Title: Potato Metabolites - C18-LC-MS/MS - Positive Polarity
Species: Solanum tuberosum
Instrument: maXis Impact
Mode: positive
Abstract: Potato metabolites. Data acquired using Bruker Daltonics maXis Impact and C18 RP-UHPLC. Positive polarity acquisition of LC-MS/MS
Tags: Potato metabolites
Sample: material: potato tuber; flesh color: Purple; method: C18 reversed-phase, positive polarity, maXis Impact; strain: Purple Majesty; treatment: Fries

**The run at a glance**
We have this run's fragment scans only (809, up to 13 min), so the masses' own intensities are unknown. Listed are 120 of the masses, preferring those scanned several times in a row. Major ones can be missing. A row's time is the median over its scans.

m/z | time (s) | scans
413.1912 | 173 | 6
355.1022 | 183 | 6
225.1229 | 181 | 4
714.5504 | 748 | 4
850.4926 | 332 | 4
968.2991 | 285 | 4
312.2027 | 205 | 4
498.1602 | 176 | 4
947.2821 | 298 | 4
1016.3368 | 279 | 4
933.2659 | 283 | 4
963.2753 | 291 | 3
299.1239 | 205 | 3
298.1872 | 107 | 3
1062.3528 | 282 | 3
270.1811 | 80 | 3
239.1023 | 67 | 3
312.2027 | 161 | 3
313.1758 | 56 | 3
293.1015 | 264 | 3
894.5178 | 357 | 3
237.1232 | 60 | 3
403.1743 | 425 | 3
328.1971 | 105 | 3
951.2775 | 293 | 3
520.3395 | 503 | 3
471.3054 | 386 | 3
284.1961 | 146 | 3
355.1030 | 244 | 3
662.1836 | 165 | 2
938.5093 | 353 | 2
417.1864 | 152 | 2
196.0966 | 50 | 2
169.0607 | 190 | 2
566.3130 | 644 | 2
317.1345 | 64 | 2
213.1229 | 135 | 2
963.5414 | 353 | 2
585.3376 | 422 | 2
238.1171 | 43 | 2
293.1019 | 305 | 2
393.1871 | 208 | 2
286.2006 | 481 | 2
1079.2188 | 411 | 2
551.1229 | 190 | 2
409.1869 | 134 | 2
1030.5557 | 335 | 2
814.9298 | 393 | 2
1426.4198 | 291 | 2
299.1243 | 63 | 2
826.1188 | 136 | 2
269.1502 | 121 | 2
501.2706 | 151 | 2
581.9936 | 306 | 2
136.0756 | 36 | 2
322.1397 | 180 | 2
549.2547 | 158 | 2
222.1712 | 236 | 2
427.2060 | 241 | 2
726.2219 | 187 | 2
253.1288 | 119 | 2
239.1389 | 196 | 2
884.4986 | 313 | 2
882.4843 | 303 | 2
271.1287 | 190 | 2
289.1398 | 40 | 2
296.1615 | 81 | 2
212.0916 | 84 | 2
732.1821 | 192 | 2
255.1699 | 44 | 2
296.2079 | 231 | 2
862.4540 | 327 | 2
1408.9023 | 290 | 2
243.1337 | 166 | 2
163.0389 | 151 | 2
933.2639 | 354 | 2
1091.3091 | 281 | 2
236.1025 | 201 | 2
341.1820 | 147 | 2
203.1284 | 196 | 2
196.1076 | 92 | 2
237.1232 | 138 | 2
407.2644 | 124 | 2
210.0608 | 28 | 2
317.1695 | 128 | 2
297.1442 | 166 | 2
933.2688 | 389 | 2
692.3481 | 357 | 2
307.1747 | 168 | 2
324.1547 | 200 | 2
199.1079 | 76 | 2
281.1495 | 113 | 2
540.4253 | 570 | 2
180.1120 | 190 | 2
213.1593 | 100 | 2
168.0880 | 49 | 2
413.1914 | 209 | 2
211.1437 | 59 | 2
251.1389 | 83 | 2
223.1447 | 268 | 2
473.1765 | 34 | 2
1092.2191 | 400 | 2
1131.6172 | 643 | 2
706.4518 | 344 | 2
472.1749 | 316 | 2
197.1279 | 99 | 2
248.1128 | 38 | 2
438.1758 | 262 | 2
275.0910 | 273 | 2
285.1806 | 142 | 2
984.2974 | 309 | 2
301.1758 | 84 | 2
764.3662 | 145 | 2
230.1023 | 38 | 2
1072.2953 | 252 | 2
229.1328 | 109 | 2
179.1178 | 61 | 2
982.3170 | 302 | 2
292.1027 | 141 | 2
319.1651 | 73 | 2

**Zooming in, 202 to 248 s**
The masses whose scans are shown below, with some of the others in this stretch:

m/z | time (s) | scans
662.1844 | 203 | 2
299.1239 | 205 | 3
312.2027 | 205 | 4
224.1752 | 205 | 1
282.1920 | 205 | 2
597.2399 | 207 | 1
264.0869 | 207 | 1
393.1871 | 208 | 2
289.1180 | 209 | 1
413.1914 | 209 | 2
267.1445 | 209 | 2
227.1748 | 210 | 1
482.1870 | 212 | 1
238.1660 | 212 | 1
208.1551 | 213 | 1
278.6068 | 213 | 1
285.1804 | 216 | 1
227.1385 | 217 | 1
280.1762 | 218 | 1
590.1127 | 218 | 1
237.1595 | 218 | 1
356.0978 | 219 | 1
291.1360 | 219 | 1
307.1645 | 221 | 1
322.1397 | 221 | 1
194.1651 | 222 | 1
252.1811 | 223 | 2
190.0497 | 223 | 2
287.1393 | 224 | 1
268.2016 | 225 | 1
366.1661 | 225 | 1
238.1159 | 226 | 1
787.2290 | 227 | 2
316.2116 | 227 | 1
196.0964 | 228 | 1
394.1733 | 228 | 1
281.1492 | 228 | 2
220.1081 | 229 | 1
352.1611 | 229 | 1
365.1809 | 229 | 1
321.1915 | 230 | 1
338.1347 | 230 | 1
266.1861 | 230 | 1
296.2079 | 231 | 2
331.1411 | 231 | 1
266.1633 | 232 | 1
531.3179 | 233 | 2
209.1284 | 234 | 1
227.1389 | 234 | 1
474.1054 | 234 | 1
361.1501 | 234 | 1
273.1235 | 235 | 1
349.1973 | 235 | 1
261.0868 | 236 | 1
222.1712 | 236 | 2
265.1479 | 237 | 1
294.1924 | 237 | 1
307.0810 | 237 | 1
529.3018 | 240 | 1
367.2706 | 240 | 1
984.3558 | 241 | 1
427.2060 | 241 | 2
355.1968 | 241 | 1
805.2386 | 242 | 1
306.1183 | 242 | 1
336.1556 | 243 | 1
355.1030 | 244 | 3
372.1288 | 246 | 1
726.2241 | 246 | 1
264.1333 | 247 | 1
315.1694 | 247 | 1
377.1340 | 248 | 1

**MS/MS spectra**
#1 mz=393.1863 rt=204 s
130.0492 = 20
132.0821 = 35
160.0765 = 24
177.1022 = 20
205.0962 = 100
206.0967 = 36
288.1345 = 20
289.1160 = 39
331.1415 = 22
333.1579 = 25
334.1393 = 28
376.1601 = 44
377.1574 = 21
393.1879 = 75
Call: Losses from the precursor: NH3 to 376.1601. By mass alone: 130.0492 C5H8NO3+.

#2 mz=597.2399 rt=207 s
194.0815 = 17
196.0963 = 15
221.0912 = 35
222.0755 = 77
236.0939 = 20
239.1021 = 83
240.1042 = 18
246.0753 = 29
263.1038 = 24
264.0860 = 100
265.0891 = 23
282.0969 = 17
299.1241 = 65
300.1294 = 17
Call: Tentative composition C26H37N4O12+. Confidence 0.86.
Assigned peaks:
194.0815 C10H12NO3+
196.0963 C10H14NO3+
221.0912 C11H13N2O3+
222.0755 C11H12NO4+
236.0939 C15H12N2O+•
239.1021 C11H15N2O4+
246.0753 C13H12NO4+
263.1038 C16H13N3O+•
264.0860 C13H14NO5+
282.0969 C13H16NO6+
299.1241 C13H19N2O6+

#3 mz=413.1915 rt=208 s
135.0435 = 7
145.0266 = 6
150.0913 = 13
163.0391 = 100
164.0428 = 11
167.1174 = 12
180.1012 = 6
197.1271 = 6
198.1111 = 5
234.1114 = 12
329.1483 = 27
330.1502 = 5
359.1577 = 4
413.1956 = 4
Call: Ion C19H29N2O8+, likely [M+H]+ of C19H28N2O8; structure open. Confidence 0.93.
Assigned peaks:
135.0435 C8H7O2+
150.0913 C9H12NO+
163.0391 C9H7O3+
167.1174 C9H15N2O+
180.1012 C10H14NO2+
197.1271 C10H17N2O2+
198.1111 C10H16NO3+
234.1114 C13H16NO3+
329.1483 C18H21N2O4+
359.1577 C19H23N2O5+
413.1956 C19H29N2O8+ precursor
Possible structures for C19H28N2O8 [M+H]+ (probability):
O=C(C=Cc1ccc(O)c(O)c1)NCCCCNCC(=O)C(O)C(O)C(O)CO (in silico) (17%)
something else (83%)

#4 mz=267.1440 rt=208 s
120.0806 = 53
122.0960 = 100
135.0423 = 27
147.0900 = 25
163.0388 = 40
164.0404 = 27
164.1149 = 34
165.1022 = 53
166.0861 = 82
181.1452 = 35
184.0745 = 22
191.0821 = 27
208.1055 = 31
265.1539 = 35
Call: Ion C12H19N4O3+, likely [M+H]+ of C12H18N4O3; structure open. Confidence 0.73.
Assigned peaks:
120.0806 C8H10N+
122.0960 C8H12N+
135.0423 C6H5N3O+•
163.0388 C9H7O3+
165.1022 C9H13N2O+
166.0861 C9H12NO2+
181.1452 C9H17N4+

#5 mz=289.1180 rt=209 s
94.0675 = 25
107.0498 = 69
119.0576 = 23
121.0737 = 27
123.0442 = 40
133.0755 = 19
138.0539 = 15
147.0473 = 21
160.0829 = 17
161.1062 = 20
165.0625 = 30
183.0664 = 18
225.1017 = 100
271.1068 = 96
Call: Ion C15H17N2O4+, likely [M+H]+ of C15H16N2O4; structure open. Confidence 0.90.
Assigned peaks:
107.0498 C7H7O+
123.0442 C7H7O2+
133.0755 C8H9N2+
138.0539 C7H8NO2+
161.1062 C10H13N2+
225.1017 C14H13N2O+
271.1068 C15H15N2O3+
Possible structures for C15H16N2O4 [M+H]+ (probability):
Apaziquone, Cn1c(C=CCO)c(CO)c2c1C(=O)C=C(N1CC1)C2=O (46%)
Cc1nn(C)c(Oc2cccc(CO)c2)c1C=CC(=O)O (3%)
something else (51%)

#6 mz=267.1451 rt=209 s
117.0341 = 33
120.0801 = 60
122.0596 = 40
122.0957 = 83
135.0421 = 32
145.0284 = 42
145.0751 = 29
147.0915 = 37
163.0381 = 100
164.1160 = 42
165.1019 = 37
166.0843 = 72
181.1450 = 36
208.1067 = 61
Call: Ion C12H19N4O3+, likely [M+H]+ of C12H18N4O3; structure open. A better scan would help confirm this. Confidence 0.72.
Assigned peaks:
117.0341 C8H5O+
120.0801 C8H10N+
122.0596 C7H8NO+
122.0957 C8H12N+
135.0421 C6H5N3O+•
145.0284 C9H5O2+
145.0751 C9H9N2+
147.0915 C9H11N2+
163.0381 C9H7O3+
165.1019 C9H13N2O+
166.0843 C7H10N4O+•
181.1450 C9H17N4+
208.1067 C10H14N3O2+

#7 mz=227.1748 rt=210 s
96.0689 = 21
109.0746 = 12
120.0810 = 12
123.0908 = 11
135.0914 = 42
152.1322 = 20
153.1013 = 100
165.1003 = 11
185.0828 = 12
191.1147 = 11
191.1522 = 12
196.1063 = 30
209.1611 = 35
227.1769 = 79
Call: Losses from the precursor: 2 H2O to 191.1522. By mass alone: 123.0908 C7H11N2+.

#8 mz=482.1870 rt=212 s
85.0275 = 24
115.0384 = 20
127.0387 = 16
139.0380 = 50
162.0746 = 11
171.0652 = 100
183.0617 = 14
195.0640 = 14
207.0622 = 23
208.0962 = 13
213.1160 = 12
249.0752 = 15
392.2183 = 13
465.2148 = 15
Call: By mass alone: 127.0387 C6H7O3+, 115.0384 C5H7O3+, 85.0275 C4H5O2+.

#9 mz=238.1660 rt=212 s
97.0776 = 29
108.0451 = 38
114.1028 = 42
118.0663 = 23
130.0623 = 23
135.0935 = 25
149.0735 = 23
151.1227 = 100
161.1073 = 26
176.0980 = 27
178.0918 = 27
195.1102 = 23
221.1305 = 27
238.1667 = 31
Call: Tentative composition C11H20N5O+. Some main peaks are unassigned, so the spectrum may be mixed.

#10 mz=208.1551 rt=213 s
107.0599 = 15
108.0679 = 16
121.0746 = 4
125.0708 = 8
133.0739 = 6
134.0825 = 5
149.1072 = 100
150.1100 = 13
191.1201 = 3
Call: Ion C10H18N5+, likely [M+H]+ of C10H17N5; structure open. Confidence 0.91.
Assigned peaks:
107.0599 C6H7N2+
108.0679 C6H8N2+•
149.1072 C9H13N2+

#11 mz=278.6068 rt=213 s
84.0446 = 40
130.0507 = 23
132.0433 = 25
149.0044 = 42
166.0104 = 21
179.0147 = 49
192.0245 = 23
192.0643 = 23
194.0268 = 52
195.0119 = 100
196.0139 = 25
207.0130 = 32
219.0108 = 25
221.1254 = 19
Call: Unassigned.

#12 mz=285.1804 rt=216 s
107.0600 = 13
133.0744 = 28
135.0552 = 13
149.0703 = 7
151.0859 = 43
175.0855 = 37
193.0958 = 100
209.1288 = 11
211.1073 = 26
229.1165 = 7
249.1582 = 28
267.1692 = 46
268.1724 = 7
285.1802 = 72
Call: Tentative composition C14H25N2O4+. Confidence 0.70.
Assigned peaks:
107.0600 C6H7N2+
135.0552 C7H7N2O+
149.0703 C8H9N2O+
151.0859 C8H11N2O+
209.1288 C11H17N2O2+
211.1073 C10H15N2O3+
249.1582 C14H21N2O2+
267.1692 C14H23N2O3+
285.1802 C14H25N2O4+ precursor

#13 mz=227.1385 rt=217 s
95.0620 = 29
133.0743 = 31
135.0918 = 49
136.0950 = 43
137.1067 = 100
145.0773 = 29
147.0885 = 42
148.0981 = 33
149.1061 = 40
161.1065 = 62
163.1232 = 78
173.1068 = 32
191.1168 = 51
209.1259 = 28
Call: Ion C11H19N2O3+, likely [M+H]+ of C11H18N2O3; structure open. Confidence 0.70.
Assigned peaks:
135.0918 C8H11N2+
137.1067 C8H13N2+
149.1061 C9H13N2+
161.1065 C10H13N2+
163.1232 C10H15N2+
173.1068 C11H13N2+
191.1168 C11H15N2O+

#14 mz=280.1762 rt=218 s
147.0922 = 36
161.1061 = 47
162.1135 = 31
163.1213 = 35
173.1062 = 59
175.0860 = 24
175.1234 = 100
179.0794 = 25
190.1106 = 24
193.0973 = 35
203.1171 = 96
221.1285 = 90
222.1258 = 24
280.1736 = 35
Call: By mass alone: 173.1062 C11H13N2+, 161.1061 C10H13N2+. Candidate ion formulas, none certain: C13H22N5O2+ 0.14.

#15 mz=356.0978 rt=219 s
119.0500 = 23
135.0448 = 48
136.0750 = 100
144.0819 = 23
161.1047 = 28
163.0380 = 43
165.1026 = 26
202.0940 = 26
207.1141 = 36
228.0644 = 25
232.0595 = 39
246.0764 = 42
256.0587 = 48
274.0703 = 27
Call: No annotation.

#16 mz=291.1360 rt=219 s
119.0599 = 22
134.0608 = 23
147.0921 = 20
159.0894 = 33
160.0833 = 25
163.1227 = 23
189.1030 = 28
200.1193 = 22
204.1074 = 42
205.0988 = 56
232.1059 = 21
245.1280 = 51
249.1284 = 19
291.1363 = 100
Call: By mass alone: 163.1227 C10H15N2+, 119.0599 C7H7N2+.

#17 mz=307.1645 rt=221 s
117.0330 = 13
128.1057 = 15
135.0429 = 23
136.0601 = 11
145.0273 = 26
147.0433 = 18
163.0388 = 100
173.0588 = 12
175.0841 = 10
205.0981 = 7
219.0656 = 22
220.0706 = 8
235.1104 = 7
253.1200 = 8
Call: Ion C16H23N2O4+, likely [M+H]+ of C16H22N2O4; structure open. Confidence 0.92.
Assigned peaks:
117.0330 C8H5O+
135.0429 C8H7O2+
136.0601 C4H10NO4+
145.0273 C9H5O2+
147.0433 C9H7O2+
163.0388 C9H7O3+
173.0588 C11H9O2+
219.0656 C12H11O4+

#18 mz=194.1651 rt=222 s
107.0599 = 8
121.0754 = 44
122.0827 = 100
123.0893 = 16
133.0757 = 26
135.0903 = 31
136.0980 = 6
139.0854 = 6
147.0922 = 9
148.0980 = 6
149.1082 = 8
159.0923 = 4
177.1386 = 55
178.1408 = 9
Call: Ion formula C11H20N3+; adduct and structure open. This ion alone may not settle the call. Confidence 0.92.
Assigned peaks:
107.0599 C6H7N2+
121.0754 C7H9N2+
122.0827 C7H10N2+•
177.1386 C11H17N2+

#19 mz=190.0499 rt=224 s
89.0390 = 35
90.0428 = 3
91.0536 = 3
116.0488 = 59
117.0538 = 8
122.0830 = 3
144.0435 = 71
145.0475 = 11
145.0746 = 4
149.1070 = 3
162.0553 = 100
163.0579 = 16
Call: Likely Kynurenic acid, O=C(O)c1cc(=O)c2ccccc2[nH]1 (C10H7NO3, [M+H]+). Confidence 0.75. Likely class: Quinolines and derivatives.
Assigned peaks:
89.0390 C7H5+
116.0488 C8H6N+
144.0435 C9H6NO+
162.0553 C9H8NO2+
Possible structures for C10H7NO3 [M+H]+ (probability):
Kynurenic acid, O=C(O)c1cc(=O)c2ccccc2[nH]1 (75%)
8-hydroxy-2-quinolinecarboxylic acid, O=C(O)c1ccc2cccc(O)c2n1 (5%)
something else (20%)

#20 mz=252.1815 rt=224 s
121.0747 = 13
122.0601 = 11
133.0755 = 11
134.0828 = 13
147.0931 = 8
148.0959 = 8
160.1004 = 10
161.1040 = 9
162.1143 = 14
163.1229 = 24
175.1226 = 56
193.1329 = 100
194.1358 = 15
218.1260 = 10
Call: Ion C12H22N5O+, likely [M+H]+ of C12H21N5O; structure open. Confidence 0.90.
Assigned peaks:
121.0747 C7H9N2+
122.0601 C7H8NO+
133.0755 C8H9N2+
134.0828 C8H10N2+•
162.1143 C10H14N2+•
163.1229 C10H15N2+
175.1226 C11H15N2+
193.1329 C11H17N2O+

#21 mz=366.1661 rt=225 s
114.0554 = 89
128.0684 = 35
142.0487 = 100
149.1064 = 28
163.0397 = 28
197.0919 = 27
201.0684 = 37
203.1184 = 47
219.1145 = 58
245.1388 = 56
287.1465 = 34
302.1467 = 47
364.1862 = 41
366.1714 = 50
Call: By mass alone: 149.1064 C9H13N2+, 142.0487 C6H8NO3+, 114.0554 C5H8NO2+.

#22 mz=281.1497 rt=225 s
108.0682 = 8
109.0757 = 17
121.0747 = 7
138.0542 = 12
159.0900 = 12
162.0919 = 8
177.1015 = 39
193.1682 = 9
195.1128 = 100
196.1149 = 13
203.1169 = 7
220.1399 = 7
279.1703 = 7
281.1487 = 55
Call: Tentative composition C14H21N2O4+. Confidence 0.65.
Assigned peaks:
109.0757 C6H9N2+
138.0542 C7H8NO2+
177.1015 C10H13N2O+
195.1128 C10H15N2O2+
203.1169 C12H15N2O+
281.1487 C14H21N2O4+ precursor

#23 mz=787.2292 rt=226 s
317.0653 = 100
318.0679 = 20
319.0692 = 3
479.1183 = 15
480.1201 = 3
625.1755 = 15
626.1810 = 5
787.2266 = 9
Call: Ion formula C34H43O21+; adduct and structure open. Confidence 1.00. Likely class: Flavonoids.
Assigned peaks:
317.0653 C16H13O7+
479.1183 C22H23O12+
625.1755 C28H33O16+
787.2266 C34H43O21+ precursor
Possible structures (probability):
COc1cc(-c2oc3cc(OC4OC(COC5OC(C)C(O)C(O)C5O)C(O)C(O)C4O)cc(O)c3c(=O)c2OC2OC(CO)C(O)C(O)C2O)ccc1O as [M+H]+ (12%)
COc1cc(-c2oc3cc(OC4OC(CO)C(O)C(O)C4O)cc(O)c3c(=O)c2OC2OC(COC3OC(C)C(O)C(O)C3O)C(O)C(O)C2O)ccc1O as [M+H]+ (8%)
COc1ccc(-c2oc3cc(OC4OC(CO)C(O)C(O)C4O)cc(O)c3c(=O)c2OC2OC(COC3OC(C)C(O)C(O)C3O)C(O)C(O)C2O)cc1O as [M+H]+ (7%)
COc1cc(-c2[o+]c3cc(O)cc(OC4OC(CO)C(O)C(O)C4O)c3cc2OC2OC(COC3OC(C)C(O)C(O)C3O)C(O)C(O)C2O)cc(O)c1O as [M]+ (7%)
something else (66%)

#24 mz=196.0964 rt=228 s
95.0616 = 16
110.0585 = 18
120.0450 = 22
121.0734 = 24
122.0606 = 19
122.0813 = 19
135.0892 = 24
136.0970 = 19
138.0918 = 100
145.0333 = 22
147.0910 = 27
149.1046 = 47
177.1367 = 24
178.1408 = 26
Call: Ion C10H14NO3+, likely [M+H]+ of C10H13NO3; structure open. Some main peaks are unassigned, so the spectrum may be mixed.

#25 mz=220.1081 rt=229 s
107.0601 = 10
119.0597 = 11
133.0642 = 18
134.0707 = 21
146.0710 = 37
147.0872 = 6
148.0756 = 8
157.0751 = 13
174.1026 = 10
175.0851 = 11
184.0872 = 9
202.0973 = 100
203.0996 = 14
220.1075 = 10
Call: Ion C11H14N3O2+, likely [M+H]+ of C11H13N3O2; structure open. Confidence 0.97.
Assigned peaks:
107.0601 C6H7N2+
119.0597 C7H7N2+
133.0642 C9H9O+
134.0707 C7H8N3+
146.0710 C8H8N3+
157.0751 C10H9N2+
174.1026 C10H12N3+
184.0872 C11H10N3+
202.0973 C11H12N3O+
220.1075 C11H14N3O2+ precursor

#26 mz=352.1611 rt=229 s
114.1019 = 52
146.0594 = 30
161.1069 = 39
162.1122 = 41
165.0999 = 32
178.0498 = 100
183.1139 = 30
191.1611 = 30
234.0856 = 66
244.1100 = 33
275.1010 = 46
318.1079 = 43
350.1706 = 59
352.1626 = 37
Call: By mass alone: 162.1122 C7H16NO3+, 161.1069 C10H13N2+, 114.1019 C5H12N3+.

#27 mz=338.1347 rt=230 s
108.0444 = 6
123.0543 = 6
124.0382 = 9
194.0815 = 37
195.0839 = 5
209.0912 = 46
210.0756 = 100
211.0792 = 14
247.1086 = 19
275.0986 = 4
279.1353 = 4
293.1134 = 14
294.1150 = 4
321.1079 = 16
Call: Ion formula C15H20N3O6+; adduct and structure open. Confidence 0.97. Likely class: Carboxylic acids and derivatives.
Assigned peaks:
108.0444 C6H6NO+
123.0543 C6H7N2O+
124.0382 C6H6NO2+
194.0815 C10H12NO3+
209.0912 C10H13N2O3+
210.0756 C10H12NO4+
293.1134 C14H17N2O5+
321.1079 C15H17N2O6+

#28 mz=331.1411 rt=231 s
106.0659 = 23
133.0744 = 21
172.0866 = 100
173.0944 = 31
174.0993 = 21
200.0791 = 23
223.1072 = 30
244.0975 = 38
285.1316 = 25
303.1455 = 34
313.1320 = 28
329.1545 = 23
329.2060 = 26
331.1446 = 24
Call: Ion C14H16FN8O+; neutral C14H15FN8O, RDBE 11; structure open.
Assigned peaks:
106.0659 C4H9FNO+
172.0866 C10H10N3+
200.0791 C9H8N6+•
244.0975 C12H11FN5+
285.1316 C13H15N7O+•
303.1455 C13H16FN8+
313.1320 C14H14FN8+
331.1446 C14H16FN8O+ precursor

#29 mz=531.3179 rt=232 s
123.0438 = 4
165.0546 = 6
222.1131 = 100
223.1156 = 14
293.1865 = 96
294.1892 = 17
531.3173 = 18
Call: Likely Kukoamine A, O=C(CCc1ccc(O)c(O)c1)NCCCNCCCCNCCCNC(=O)CCc1ccc(O)c(O)c1 (C28H42N4O6, [M+H]+).

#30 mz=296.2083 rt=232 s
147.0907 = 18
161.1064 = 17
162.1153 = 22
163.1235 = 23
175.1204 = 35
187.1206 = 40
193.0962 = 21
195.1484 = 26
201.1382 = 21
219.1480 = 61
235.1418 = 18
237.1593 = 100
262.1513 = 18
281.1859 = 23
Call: By mass alone: 161.1064 C10H13N2+, 147.0907 C9H11N2+.

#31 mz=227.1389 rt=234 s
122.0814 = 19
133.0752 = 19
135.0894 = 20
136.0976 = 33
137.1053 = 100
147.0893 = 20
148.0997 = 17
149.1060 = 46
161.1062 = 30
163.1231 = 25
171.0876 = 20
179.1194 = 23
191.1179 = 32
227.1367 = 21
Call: Tentative composition C11H19N2O3+.

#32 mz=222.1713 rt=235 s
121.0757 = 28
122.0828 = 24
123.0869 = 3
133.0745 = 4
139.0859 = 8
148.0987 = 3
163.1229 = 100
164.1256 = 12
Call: Ion C11H20N5+, likely [M+H]+ of C11H19N5; structure open. Confidence 0.98. Likely class: Diazines.
Assigned peaks:
121.0757 C7H9N2+
122.0828 C7H10N2+•
163.1229 C10H15N2+

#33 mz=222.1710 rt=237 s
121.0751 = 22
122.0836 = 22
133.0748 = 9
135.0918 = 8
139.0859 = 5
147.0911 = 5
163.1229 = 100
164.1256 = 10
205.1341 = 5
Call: Ion C11H20N5+, likely [M+H]+ of C11H19N5; structure open. Confidence 0.94.
Assigned peaks:
121.0751 C7H9N2+
122.0836 C7H10N2+•
133.0748 C8H9N2+
135.0918 C8H11N2+
147.0911 C9H11N2+
163.1229 C10H15N2+

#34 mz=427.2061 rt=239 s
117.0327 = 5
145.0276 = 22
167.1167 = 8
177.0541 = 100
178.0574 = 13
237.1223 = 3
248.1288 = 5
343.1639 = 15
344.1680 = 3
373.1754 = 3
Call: Ion C20H31N2O8+, likely [M+H]+ of C20H30N2O8; structure open. Confidence 0.93. Likely class: Cinnamic acids and derivatives.
Assigned peaks:
117.0327 C8H5O+
145.0276 C9H5O2+
167.1167 C9H15N2O+
177.0541 C10H9O3+
343.1639 C19H23N2O4+
Possible structures for C20H30N2O8 [M+H]+ (probability):
COc1cc(C=CC(=O)NCCCCNCC(=O)C(O)C(O)C(O)CO)ccc1O (in silico) (21%)
something else (79%)

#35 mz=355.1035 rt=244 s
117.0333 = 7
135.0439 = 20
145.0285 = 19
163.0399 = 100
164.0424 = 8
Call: Tentative composition C16H19O9+. This ion alone may not settle the call.

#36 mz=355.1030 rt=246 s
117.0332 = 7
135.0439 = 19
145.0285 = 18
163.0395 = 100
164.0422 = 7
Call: Ion formula C16H19O9+; adduct and structure open. This ion alone may not settle the call. Confidence 0.90.
Assigned peaks:
117.0332 C8H5O+
135.0439 C8H7O2+
145.0285 C9H5O2+
163.0395 C9H7O3+

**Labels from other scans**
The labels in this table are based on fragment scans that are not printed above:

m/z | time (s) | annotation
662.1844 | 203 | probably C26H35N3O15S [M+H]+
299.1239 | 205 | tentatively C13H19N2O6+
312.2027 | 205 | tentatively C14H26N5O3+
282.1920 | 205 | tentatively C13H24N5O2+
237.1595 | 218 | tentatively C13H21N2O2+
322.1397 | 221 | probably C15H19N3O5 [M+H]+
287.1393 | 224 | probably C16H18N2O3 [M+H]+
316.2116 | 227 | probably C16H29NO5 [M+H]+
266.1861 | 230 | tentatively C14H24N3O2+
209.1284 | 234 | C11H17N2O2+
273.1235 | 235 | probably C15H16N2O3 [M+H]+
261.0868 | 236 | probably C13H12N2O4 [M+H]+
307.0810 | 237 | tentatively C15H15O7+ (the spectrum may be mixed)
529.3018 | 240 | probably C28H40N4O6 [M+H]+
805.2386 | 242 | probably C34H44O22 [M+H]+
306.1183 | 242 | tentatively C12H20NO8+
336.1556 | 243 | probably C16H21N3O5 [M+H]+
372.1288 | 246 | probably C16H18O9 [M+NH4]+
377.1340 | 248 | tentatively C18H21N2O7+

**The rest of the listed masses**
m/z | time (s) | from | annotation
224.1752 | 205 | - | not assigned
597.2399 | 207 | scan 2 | tentatively C26H37N4O12+
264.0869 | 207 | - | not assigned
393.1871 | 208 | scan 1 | not assigned
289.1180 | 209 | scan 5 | probably C15H16N2O4 [M+H]+
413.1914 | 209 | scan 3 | probably C19H28N2O8 [M+H]+
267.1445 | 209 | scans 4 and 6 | probably C12H18N4O3 [M+H]+
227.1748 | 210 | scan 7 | not assigned
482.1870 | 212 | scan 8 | not assigned
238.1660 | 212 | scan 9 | tentatively C11H20N5O+ (the spectrum may be mixed)
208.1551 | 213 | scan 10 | probably C10H17N5 [M+H]+
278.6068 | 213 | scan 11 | not assigned
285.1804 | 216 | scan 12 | tentatively C14H25N2O4+
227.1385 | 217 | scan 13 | probably C11H18N2O3 [M+H]+
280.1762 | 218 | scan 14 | not assigned
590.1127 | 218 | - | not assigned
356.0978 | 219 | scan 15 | not assigned
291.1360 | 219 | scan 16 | not assigned
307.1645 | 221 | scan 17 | probably C16H22N2O4 [M+H]+
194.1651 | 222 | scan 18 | probably C11H20N3+
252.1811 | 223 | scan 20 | probably C12H21N5O [M+H]+
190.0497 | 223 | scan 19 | likely Kynurenic acid, C10H7NO3 [M+H]+
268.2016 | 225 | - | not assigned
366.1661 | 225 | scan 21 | not assigned
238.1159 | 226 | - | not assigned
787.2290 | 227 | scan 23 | C34H43O21+
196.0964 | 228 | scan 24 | probably C10H13NO3 [M+H]+ (the spectrum may be mixed)
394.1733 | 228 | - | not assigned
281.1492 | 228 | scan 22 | tentatively C14H21N2O4+
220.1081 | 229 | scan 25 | probably C11H13N3O2 [M+H]+
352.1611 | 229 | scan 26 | not assigned
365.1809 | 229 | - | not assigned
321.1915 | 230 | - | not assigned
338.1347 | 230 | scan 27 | C15H20N3O6+
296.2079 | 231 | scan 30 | not assigned
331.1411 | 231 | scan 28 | C14H16FN8O+
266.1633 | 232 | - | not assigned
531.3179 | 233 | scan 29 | likely Kukoamine A, C28H42N4O6 [M+H]+
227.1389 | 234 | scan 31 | tentatively C11H19N2O3+
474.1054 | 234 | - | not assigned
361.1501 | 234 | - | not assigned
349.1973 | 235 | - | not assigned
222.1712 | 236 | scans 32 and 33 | probably C11H19N5 [M+H]+
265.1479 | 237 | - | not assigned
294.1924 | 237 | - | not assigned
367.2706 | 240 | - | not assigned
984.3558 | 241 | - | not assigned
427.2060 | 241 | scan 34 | probably C20H30N2O8 [M+H]+
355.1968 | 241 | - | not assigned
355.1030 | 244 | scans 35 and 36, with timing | probably [M+H]+ of the molecule that gives 372.1288 (C16H18O9)
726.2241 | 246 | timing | probably [2M+NH4]+ of the molecule that gives 372.1288 (C16H18O9)
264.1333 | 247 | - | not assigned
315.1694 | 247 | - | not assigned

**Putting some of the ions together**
- At 246 s, 3 masses probably come from one molecule, C16H18O9: 372.1288 [M+NH4]+, 355.1030 [M+H]+ and 726.2241 [2M+NH4]+.